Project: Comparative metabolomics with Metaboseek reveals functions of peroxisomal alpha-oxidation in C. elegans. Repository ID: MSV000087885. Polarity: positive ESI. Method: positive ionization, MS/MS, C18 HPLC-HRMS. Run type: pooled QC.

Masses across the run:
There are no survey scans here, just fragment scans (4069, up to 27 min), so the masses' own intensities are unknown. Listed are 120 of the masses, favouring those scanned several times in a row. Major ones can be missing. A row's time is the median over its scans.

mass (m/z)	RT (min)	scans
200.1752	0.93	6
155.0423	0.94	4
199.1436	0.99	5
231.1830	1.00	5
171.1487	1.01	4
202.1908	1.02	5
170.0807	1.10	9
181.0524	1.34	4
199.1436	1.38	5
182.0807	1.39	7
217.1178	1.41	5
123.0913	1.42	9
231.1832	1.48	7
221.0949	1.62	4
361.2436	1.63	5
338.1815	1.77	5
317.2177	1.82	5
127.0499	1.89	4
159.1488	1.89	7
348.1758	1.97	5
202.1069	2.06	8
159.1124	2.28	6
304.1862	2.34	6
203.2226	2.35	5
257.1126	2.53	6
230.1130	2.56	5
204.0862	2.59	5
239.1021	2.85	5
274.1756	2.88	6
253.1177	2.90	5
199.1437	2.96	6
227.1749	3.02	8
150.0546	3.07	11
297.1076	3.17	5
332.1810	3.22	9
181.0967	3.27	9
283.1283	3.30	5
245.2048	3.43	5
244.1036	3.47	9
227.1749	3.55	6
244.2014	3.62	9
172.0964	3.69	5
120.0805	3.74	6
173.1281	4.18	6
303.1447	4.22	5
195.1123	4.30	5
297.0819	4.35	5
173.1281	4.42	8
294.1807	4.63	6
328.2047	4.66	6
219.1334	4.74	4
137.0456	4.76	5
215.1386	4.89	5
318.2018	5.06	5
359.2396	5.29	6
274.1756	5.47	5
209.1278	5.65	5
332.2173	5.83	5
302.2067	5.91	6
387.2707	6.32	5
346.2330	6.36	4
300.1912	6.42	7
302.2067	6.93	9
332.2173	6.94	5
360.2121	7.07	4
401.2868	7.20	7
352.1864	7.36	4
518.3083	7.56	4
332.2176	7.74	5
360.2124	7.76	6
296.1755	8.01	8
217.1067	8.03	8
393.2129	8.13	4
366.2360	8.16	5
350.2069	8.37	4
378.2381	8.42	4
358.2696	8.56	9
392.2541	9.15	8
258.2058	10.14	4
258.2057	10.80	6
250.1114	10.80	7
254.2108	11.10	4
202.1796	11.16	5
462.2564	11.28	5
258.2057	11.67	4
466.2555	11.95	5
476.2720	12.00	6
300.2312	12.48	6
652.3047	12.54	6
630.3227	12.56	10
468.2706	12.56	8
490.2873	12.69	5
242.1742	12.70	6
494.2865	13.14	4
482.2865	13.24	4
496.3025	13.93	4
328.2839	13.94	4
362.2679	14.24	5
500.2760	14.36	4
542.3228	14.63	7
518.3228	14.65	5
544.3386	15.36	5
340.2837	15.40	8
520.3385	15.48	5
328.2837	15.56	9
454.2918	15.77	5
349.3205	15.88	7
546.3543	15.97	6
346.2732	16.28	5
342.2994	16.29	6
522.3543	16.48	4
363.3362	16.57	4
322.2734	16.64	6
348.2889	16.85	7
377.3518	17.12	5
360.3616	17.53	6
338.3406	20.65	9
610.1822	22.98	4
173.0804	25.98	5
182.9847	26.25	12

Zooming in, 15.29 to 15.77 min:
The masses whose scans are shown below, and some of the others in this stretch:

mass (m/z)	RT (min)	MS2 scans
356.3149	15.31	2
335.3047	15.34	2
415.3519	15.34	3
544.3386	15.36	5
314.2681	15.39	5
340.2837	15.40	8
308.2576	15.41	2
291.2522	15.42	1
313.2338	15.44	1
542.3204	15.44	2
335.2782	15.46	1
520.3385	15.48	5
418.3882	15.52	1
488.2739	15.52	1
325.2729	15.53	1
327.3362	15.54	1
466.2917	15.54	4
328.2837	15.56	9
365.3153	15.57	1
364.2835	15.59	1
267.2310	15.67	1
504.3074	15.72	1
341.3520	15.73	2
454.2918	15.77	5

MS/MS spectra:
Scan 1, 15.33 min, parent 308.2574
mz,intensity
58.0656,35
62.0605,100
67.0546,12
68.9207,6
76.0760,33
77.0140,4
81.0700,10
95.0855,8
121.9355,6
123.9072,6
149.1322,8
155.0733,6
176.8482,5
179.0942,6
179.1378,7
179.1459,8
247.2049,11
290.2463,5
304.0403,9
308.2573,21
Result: N-acylethanolamine; NAE 17:3; C19H33NO2; [M+H]+.
Peak assignments:
  308.2573 C19H34NO2+ precursor
  247.2049 C17H27O+
  149.1322 C11H17+
  95.0855 C7H11+
  81.0700 C6H9+
  76.0760 C3H10NO+
  67.0546 C5H7+
  62.0605 C2H8NO+
  58.0656 C3H8N+

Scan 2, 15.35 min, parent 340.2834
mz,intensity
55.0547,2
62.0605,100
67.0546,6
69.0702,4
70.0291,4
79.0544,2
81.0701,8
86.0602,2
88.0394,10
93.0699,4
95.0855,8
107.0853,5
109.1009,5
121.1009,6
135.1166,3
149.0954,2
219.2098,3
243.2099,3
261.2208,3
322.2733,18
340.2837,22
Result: Tentatively the lipid NAE 18:1;O2 (C20H39NO4, [M+H-H2O]+). (p = 0.61).
Peak assignments:
  340.2837 C20H38NO3+ precursor
  322.2733 C20H36NO2+
  121.1009 C9H13+
  109.1009 C8H13+
  107.0853 C8H11+
  95.0855 C7H11+
  88.0394 C3H6NO2+
  81.0701 C6H9+
  67.0546 C5H7+
  62.0605 C2H8NO+

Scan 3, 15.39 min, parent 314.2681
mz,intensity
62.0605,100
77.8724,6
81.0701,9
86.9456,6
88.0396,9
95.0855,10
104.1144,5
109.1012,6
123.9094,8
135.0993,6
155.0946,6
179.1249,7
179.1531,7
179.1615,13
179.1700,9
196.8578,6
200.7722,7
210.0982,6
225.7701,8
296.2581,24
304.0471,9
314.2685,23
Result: C18H36NO3+; most likely C18H35NO3 as [M+H]+. No structure assigned. (p = 0.97).
Chance of each structure for C18H35NO3 [M+H]+:
  CCCCCC(=O)CCCCCCCCCC(=O)NCCO (in silico), p=0.13
  N-(2-hydroxyethyl)-2-oxohexadecanamide, CCCCCCCCCCCCCCC(=O)C(=O)NCCO, p=0.04
  other, p=0.83
Peak assignments:
  314.2685 C18H36NO3+ precursor
  296.2581 C18H34NO2+
  109.1012 C8H13+
  95.0855 C7H11+
  88.0396 C3H6NO2+
  81.0701 C6H9+
  62.0605 C2H8NO+

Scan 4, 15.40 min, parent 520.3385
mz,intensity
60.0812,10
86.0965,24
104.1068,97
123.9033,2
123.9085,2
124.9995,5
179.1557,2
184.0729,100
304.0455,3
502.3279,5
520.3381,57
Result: lysophosphatidylcholine; LPC 18:2; C26H50NO7P; [M+H]+.
Peak assignments:
  520.3381 C26H51NO7P+ precursor
  502.3279 C26H49NO6P+
  184.0729 C5H15NO4P+
  124.9995 C2H6O4P+
  104.1068 C5H14NO+
  86.0965 C5H12N+
  60.0812 C3H10N+

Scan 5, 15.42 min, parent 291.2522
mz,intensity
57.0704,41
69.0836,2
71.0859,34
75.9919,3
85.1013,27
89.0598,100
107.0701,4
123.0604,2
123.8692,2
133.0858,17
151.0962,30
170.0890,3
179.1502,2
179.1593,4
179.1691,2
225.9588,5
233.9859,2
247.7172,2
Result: Tentatively 2-[2-(2-decoxyethoxy)ethoxy]ethanol, CCCCCCCCCCOCCOCCOCCO or a related isomer (C16H34O4, [M+H]+). (p = 0.53).
Peak assignments:
  151.0962 C6H15O4+
  107.0701 C4H11O3+
  85.1013 C6H13+
  71.0859 C5H11+
  57.0704 C4H9+

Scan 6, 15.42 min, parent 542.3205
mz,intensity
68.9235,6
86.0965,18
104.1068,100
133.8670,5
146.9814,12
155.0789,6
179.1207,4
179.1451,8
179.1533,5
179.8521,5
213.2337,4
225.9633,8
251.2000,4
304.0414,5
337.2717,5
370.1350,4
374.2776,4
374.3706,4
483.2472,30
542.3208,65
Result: Elutes with scan 4, and the two masses fit one molecule, C26H50NO7P, as [M+H]+ there and [M+Na]+ here. That would make the ion C26H50NNaO7P+.
Peak assignments:
  542.3208 C26H50NNaO7P+ precursor
  483.2472 C23H41NaO7P+
  251.2000 C16H27O2+
  146.9814 C2H5NaO4P+
  104.1068 C5H14NO+
  86.0965 C5H12N+

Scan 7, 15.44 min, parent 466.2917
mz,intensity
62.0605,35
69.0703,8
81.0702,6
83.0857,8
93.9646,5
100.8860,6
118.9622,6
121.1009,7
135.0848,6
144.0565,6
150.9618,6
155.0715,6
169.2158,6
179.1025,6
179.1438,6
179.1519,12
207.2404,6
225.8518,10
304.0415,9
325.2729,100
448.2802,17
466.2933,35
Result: lysophosphatidylethanolamine; LPE 17:1; C22H44NO7P; [M+H]+. The chain is known only by its carbons and double bonds.
Peak assignments:
  466.2933 C22H45NO7P+ precursor
  448.2802 C22H43NO6P+
  325.2729 C20H37O3+
  121.1009 C9H13+
  83.0857 C6H11+
  81.0702 C6H9+
  69.0703 C5H9+
  62.0605 C2H8NO+

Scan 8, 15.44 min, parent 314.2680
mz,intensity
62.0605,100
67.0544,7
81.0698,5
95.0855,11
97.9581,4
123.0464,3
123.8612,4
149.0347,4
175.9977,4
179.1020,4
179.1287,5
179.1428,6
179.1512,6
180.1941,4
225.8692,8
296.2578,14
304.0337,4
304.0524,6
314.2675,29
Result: C18H36NO3+; most likely C18H35NO3 as [M+H]+. No structure assigned. This scan alone may not settle the call. (p = 0.90).
Chance of each structure for C18H35NO3 [M+H]+:
  CCCCCC(=O)CCCCCCCCCC(=O)NCCO (in silico), p=0.12
  N-(2-hydroxyethyl)-2-oxohexadecanamide, CCCCCCCCCCCCCCC(=O)C(=O)NCCO, p=0.04
  other, p=0.84
Peak assignments:
  314.2675 C18H36NO3+ precursor
  296.2578 C18H34NO2+
  95.0855 C7H11+
  81.0698 C6H9+
  67.0544 C5H7+
  62.0605 C2H8NO+

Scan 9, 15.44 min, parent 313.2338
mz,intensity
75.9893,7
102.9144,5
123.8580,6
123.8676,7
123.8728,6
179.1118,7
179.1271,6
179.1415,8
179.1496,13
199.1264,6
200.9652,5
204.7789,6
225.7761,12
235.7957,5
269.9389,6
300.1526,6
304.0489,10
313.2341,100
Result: Elutes with scan 5, and the two masses fit one molecule, C16H34O4, as [M+H]+ there and [M+Na]+ here. So this ion is probably C16H34NaO4+.

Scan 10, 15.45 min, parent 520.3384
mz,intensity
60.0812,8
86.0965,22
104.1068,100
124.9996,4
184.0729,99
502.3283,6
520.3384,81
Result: Level 3: LPC 18:2 | C26H50NO7P | [M+H]+.
Peak assignments:
  520.3384 C26H51NO7P+ precursor
  502.3283 C26H49NO6P+
  184.0729 C5H15NO4P+
  104.1068 C5H14NO+
  86.0965 C5H12N+
  60.0812 C3H10N+

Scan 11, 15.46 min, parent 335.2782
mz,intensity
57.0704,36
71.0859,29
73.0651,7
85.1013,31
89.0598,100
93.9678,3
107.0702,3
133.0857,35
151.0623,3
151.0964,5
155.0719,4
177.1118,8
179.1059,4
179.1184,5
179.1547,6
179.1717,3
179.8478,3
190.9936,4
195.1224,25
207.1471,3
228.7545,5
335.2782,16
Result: Tentatively 2-[2-[2-(2-decoxyethoxy)ethoxy]ethoxy]ethanol, CCCCCCCCCCOCCOCCOCCOCCO or a related isomer (C18H38O5, [M+H]+). (p = 0.69).
Peak assignments:
  335.2782 C18H39O5+ precursor
  195.1224 C8H19O5+
  151.0964 C6H15O4+
  85.1013 C6H13+
  73.0651 C4H9O+
  71.0859 C5H11+
  57.0704 C4H9+

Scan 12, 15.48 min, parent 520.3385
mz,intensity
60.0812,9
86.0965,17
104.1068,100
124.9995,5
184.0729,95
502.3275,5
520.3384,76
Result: LPC 18:2, C26H50NO7P, [M+H]+; lysophosphatidylcholine by its class-specific fragments.
Peak assignments:
  520.3384 C26H51NO7P+ precursor
  502.3275 C26H49NO6P+
  184.0729 C5H15NO4P+
  124.9995 C2H6O4P+
  104.1068 C5H14NO+
  86.0965 C5H12N+
  60.0812 C3H10N+

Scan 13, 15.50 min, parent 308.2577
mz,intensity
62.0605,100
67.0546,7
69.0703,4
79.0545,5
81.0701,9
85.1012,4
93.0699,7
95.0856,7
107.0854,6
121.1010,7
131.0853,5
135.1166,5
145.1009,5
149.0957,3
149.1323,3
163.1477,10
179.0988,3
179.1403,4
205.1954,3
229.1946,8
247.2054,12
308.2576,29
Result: Fragments are those of a N-acylethanolamine. Mass fits NAE 17:3, C19H33NO2, as [M+H]+. The chain is known only by its carbons and double bonds.
Peak assignments:
  308.2576 C19H34NO2+ precursor
  247.2054 C17H27O+
  229.1946 C17H25+
  163.1477 C12H19+
  145.1009 C11H13+
  135.1166 C10H15+
  131.0853 C10H11+
  121.1010 C9H13+
  107.0854 C8H11+
  95.0856 C7H11+
  93.0699 C7H9+
  81.0701 C6H9+
  79.0545 C6H7+
  67.0546 C5H7+
  62.0605 C2H8NO+

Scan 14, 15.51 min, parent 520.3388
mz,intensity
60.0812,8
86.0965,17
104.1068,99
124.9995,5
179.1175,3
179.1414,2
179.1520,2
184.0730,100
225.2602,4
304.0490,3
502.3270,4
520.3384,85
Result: Level 3: LPC 18:2 | C26H50NO7P | [M+H]+.
Peak assignments:
  520.3384 C26H51NO7P+ precursor
  502.3270 C26H49NO6P+
  184.0730 C5H15NO4P+
  124.9995 C2H6O4P+
  104.1068 C5H14NO+
  86.0965 C5H12N+
  60.0812 C3H10N+

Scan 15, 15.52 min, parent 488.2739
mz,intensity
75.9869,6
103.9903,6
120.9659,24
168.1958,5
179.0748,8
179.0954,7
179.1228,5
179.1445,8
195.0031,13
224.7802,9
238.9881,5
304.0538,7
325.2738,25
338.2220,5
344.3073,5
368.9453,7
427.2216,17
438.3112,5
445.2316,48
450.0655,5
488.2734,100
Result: Comes out with scan 7, and the two masses fit one molecule, C22H44NO7P, as [M+H]+ there and [M+Na]+ here. Likely the lipid LPE 17:1 (C22H44NO7P, [M+Na]+). (p = 0.84).
Peak assignments:
  488.2734 C22H44NNaO7P+ precursor
  445.2316 C20H39NaO7P+
  427.2216 C20H37NaO6P+
  325.2738 C20H37O3+
  195.0031 C3H9NaO6P+

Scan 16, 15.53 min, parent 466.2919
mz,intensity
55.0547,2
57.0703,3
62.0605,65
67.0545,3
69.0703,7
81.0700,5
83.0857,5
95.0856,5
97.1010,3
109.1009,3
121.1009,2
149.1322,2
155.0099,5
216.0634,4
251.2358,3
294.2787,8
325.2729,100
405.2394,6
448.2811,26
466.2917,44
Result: LPE 17:1, C22H44NO7P, [M+H]+; lysophosphatidylethanolamine by its class-specific fragments. The chain is known only by its carbons and double bonds.
Peak assignments:
  466.2917 C22H45NO7P+ precursor
  448.2811 C22H43NO6P+
  405.2394 C20H38O6P+
  325.2729 C20H37O3+
  294.2787 C19H36NO+
  155.0099 C3H8O5P+
  95.0856 C7H11+
  83.0857 C6H11+
  81.0700 C6H9+
  69.0703 C5H9+
  62.0605 C2H8NO+

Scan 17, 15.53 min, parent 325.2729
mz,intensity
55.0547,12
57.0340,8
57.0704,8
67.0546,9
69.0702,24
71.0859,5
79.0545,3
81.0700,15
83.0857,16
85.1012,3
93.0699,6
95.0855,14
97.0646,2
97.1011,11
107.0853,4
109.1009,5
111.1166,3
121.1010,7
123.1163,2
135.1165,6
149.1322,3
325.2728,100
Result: The ion is C20H37O3+. (p = 1.00). Likely class: Glycerolipids. May be an in-source fragment.
Peak assignments:
  325.2728 C20H37O3+ precursor
  149.1322 C11H17+
  135.1165 C10H15+
  123.1163 C9H15+
  121.1010 C9H13+
  111.1166 C8H15+
  109.1009 C8H13+
  107.0853 C8H11+
  97.1011 C7H13+
  97.0646 C6H9O+
  95.0855 C7H11+
  93.0699 C7H9+
  85.1012 C6H13+
  83.0857 C6H11+
  81.0700 C6H9+
  79.0545 C6H7+
  71.0859 C5H11+
  69.0702 C5H9+
  67.0546 C5H7+
  57.0704 C4H9+
  57.0340 C3H5O+
  55.0547 C4H7+

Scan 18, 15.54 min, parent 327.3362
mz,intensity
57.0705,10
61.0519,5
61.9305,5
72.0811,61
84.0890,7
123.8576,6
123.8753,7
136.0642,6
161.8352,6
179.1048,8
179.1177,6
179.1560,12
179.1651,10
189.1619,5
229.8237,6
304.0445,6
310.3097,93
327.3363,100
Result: C20H43N2O+; most likely C20H42N2O as [M+H]+. No structure assigned. (p = 0.77).
Chance of each structure for C20H42N2O [M+H]+:
  N-(2-aminoethyl)octadecanamide, CCCCCCCCCCCCCCCCCC(=O)NCCN, p=0.08
  palmitoylputrescine, CCCCCCCCCCCCCCCC(=O)NCCCCN, p=0.05
  other, p=0.87
Peak assignments:
  327.3363 C20H43N2O+ precursor
  310.3097 C20H40NO+
  72.0811 C4H10N+
  57.0705 C4H9+

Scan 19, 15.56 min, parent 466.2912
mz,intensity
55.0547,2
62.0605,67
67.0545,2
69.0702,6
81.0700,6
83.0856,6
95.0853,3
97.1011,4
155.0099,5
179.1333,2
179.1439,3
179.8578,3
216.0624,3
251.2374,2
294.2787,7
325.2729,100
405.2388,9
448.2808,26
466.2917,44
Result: [M+H]+ of LPE 17:1, C22H44NO7P (rule-based lipid annotation).
Peak assignments:
  466.2917 C22H45NO7P+ precursor
  448.2808 C22H43NO6P+
  405.2388 C20H38O6P+
  325.2729 C20H37O3+
  294.2787 C19H36NO+
  155.0099 C3H8O5P+
  83.0856 C6H11+
  81.0700 C6H9+
  69.0702 C5H9+
  62.0605 C2H8NO+

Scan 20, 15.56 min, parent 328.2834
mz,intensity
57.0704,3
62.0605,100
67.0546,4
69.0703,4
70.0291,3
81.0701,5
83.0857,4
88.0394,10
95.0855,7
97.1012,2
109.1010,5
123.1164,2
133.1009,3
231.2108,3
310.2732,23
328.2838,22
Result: Tentatively the lipid NAE 17:1;O (C19H37NO3, [M+H]+). (p = 0.93).
Peak assignments:
  328.2838 C19H38NO3+ precursor
  310.2732 C19H36NO2+
  109.1010 C8H13+
  95.0855 C7H11+
  88.0394 C3H6NO2+
  81.0701 C6H9+
  69.0703 C5H9+
  62.0605 C2H8NO+

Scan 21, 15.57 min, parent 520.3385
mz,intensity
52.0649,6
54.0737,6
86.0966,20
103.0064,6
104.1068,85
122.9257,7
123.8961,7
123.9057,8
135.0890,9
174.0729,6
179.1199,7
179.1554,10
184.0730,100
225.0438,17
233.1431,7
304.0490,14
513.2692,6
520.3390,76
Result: Lipid: LPC 18:2 (C26H50NO7P, [M+H]+).
Peak assignments:
  520.3390 C26H51NO7P+ precursor
  184.0730 C5H15NO4P+
  104.1068 C5H14NO+
  86.0966 C5H12N+

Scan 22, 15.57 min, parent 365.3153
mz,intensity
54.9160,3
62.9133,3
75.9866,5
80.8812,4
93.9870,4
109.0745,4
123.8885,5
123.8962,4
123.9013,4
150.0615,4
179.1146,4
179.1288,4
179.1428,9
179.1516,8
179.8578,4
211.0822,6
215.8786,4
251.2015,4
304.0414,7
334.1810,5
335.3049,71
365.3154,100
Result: Best ion formula, uncertain: C22H41N2O2+. (p = 0.55).
Peak assignments:
  365.3154 C22H41N2O2+ precursor
  335.3049 C21H39N2O+
  179.1428 C12H19O+

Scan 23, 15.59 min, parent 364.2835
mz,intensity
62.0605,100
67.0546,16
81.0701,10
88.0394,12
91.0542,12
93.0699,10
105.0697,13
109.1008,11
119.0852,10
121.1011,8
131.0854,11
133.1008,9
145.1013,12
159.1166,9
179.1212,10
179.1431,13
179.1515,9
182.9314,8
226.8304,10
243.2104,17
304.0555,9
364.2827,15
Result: The ion is C22H38NO3+. (p = 0.99).
Peak assignments:
  364.2827 C22H38NO3+ precursor
  243.2104 C18H27+
  179.1431 C12H19O+
  159.1166 C12H15+
  145.1013 C11H13+
  133.1008 C10H13+
  131.0854 C10H11+
  121.1011 C9H13+
  119.0852 C9H11+
  109.1008 C8H13+
  105.0697 C8H9+
  93.0699 C7H9+
  91.0542 C7H7+
  88.0394 C3H6NO2+
  81.0701 C6H9+
  67.0546 C5H7+
  62.0605 C2H8NO+

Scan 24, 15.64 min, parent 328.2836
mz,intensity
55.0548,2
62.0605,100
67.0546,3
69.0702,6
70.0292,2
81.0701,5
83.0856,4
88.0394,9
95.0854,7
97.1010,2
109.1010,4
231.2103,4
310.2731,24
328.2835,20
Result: Tentatively the lipid NAE 17:1;O (C19H37NO3, [M+H]+). (p = 0.93).
Peak assignments:
  328.2835 C19H38NO3+ precursor
  310.2731 C19H36NO2+
  95.0854 C7H11+
  88.0394 C3H6NO2+
  83.0856 C6H11+
  81.0701 C6H9+
  69.0702 C5H9+
  62.0605 C2H8NO+

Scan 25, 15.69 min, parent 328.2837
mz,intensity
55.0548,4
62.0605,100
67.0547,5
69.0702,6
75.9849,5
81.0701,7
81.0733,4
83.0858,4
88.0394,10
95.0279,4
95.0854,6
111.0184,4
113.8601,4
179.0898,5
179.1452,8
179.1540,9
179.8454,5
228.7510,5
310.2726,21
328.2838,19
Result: Tentatively the lipid NAE 17:1;O (C19H37NO3, [M+H]+). (p = 0.91).
Peak assignments:
  328.2838 C19H38NO3+ precursor
  310.2726 C19H36NO2+
  95.0854 C7H11+
  88.0394 C3H6NO2+
  81.0701 C6H9+
  69.0702 C5H9+
  67.0547 C5H7+
  62.0605 C2H8NO+
  55.0548 C4H7+

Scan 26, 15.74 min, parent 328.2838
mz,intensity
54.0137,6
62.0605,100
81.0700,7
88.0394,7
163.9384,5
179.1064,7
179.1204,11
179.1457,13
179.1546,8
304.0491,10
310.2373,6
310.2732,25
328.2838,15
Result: Tentatively the lipid NAE 17:1;O (C19H37NO3, [M+H]+). (p = 0.89).
Peak assignments:
  328.2838 C19H38NO3+ precursor
  310.2732 C19H36NO2+
  179.1064 C11H15O2+
  88.0394 C3H6NO2+
  81.0700 C6H9+
  62.0605 C2H8NO+

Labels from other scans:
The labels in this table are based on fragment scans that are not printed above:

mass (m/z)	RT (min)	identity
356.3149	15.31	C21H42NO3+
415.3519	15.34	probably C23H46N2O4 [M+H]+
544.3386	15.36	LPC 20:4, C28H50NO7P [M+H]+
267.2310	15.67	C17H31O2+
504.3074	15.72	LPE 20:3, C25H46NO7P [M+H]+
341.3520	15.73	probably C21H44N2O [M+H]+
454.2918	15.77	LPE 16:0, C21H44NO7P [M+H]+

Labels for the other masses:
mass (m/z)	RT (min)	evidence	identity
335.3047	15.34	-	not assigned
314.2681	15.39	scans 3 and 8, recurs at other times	probably C18H35NO3 [M+H]+ (perhaps background, or a peak's tail)
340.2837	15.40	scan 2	tentatively NAE 18:1;O2, C20H39NO4 [M+H-H2O]+
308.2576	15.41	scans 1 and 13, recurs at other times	NAE 17:3, C19H33NO2 [M+H]+ (perhaps background, or a peak's tail)
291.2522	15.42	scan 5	tentatively 2-[2-(2-decoxyethoxy)ethoxy]ethanol or an isomer, C16H34O4 [M+H]+, usually a lab contaminant
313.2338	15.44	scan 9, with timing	probably [M+Na]+ of the molecule that gives 291.2522 (tentatively 2-[2-(2-decoxyethoxy)ethoxy]ethanol or an isomer), usually a lab contaminant
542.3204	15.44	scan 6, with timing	probably [M+Na]+ of the molecule that gives 520.3385 (LPC 18:2)
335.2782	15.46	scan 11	tentatively 2-[2-[2-(2-decoxyethoxy)ethoxy]ethoxy]ethanol or an isomer, C18H38O5 [M+H]+, usually a lab contaminant
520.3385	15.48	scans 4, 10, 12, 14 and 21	LPC 18:2, C26H50NO7P [M+H]+
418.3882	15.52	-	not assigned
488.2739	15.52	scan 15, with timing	probably [M+Na]+ of the molecule that gives 466.2917 (LPE 17:1)
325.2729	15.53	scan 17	C20H37O3+
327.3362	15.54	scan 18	probably C20H42N2O [M+H]+
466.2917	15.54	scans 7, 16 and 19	LPE 17:1, C22H44NO7P [M+H]+
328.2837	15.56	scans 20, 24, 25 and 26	tentatively NAE 17:1;O, C19H37NO3 [M+H]+
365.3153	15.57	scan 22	tentatively C22H41N2O2+
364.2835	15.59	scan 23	C22H38NO3+

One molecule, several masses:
- At 15.42 min, 2 masses probably come from one molecule, tentatively 2-[2-(2-decoxyethoxy)ethoxy]ethanol or an isomer (C16H34O4), usually a lab contaminant: 291.2522 [M+H]+ and 313.2338 [M+Na]+.
- At 15.48 min, 2 masses probably come from one molecule, LPC 18:2 (C26H50NO7P): 520.3385 [M+H]+ and 542.3204 [M+Na]+.
- At 15.54 min, 2 masses probably come from one molecule, LPE 17:1 (C22H44NO7P): 466.2917 [M+H]+ and 488.2739 [M+Na]+.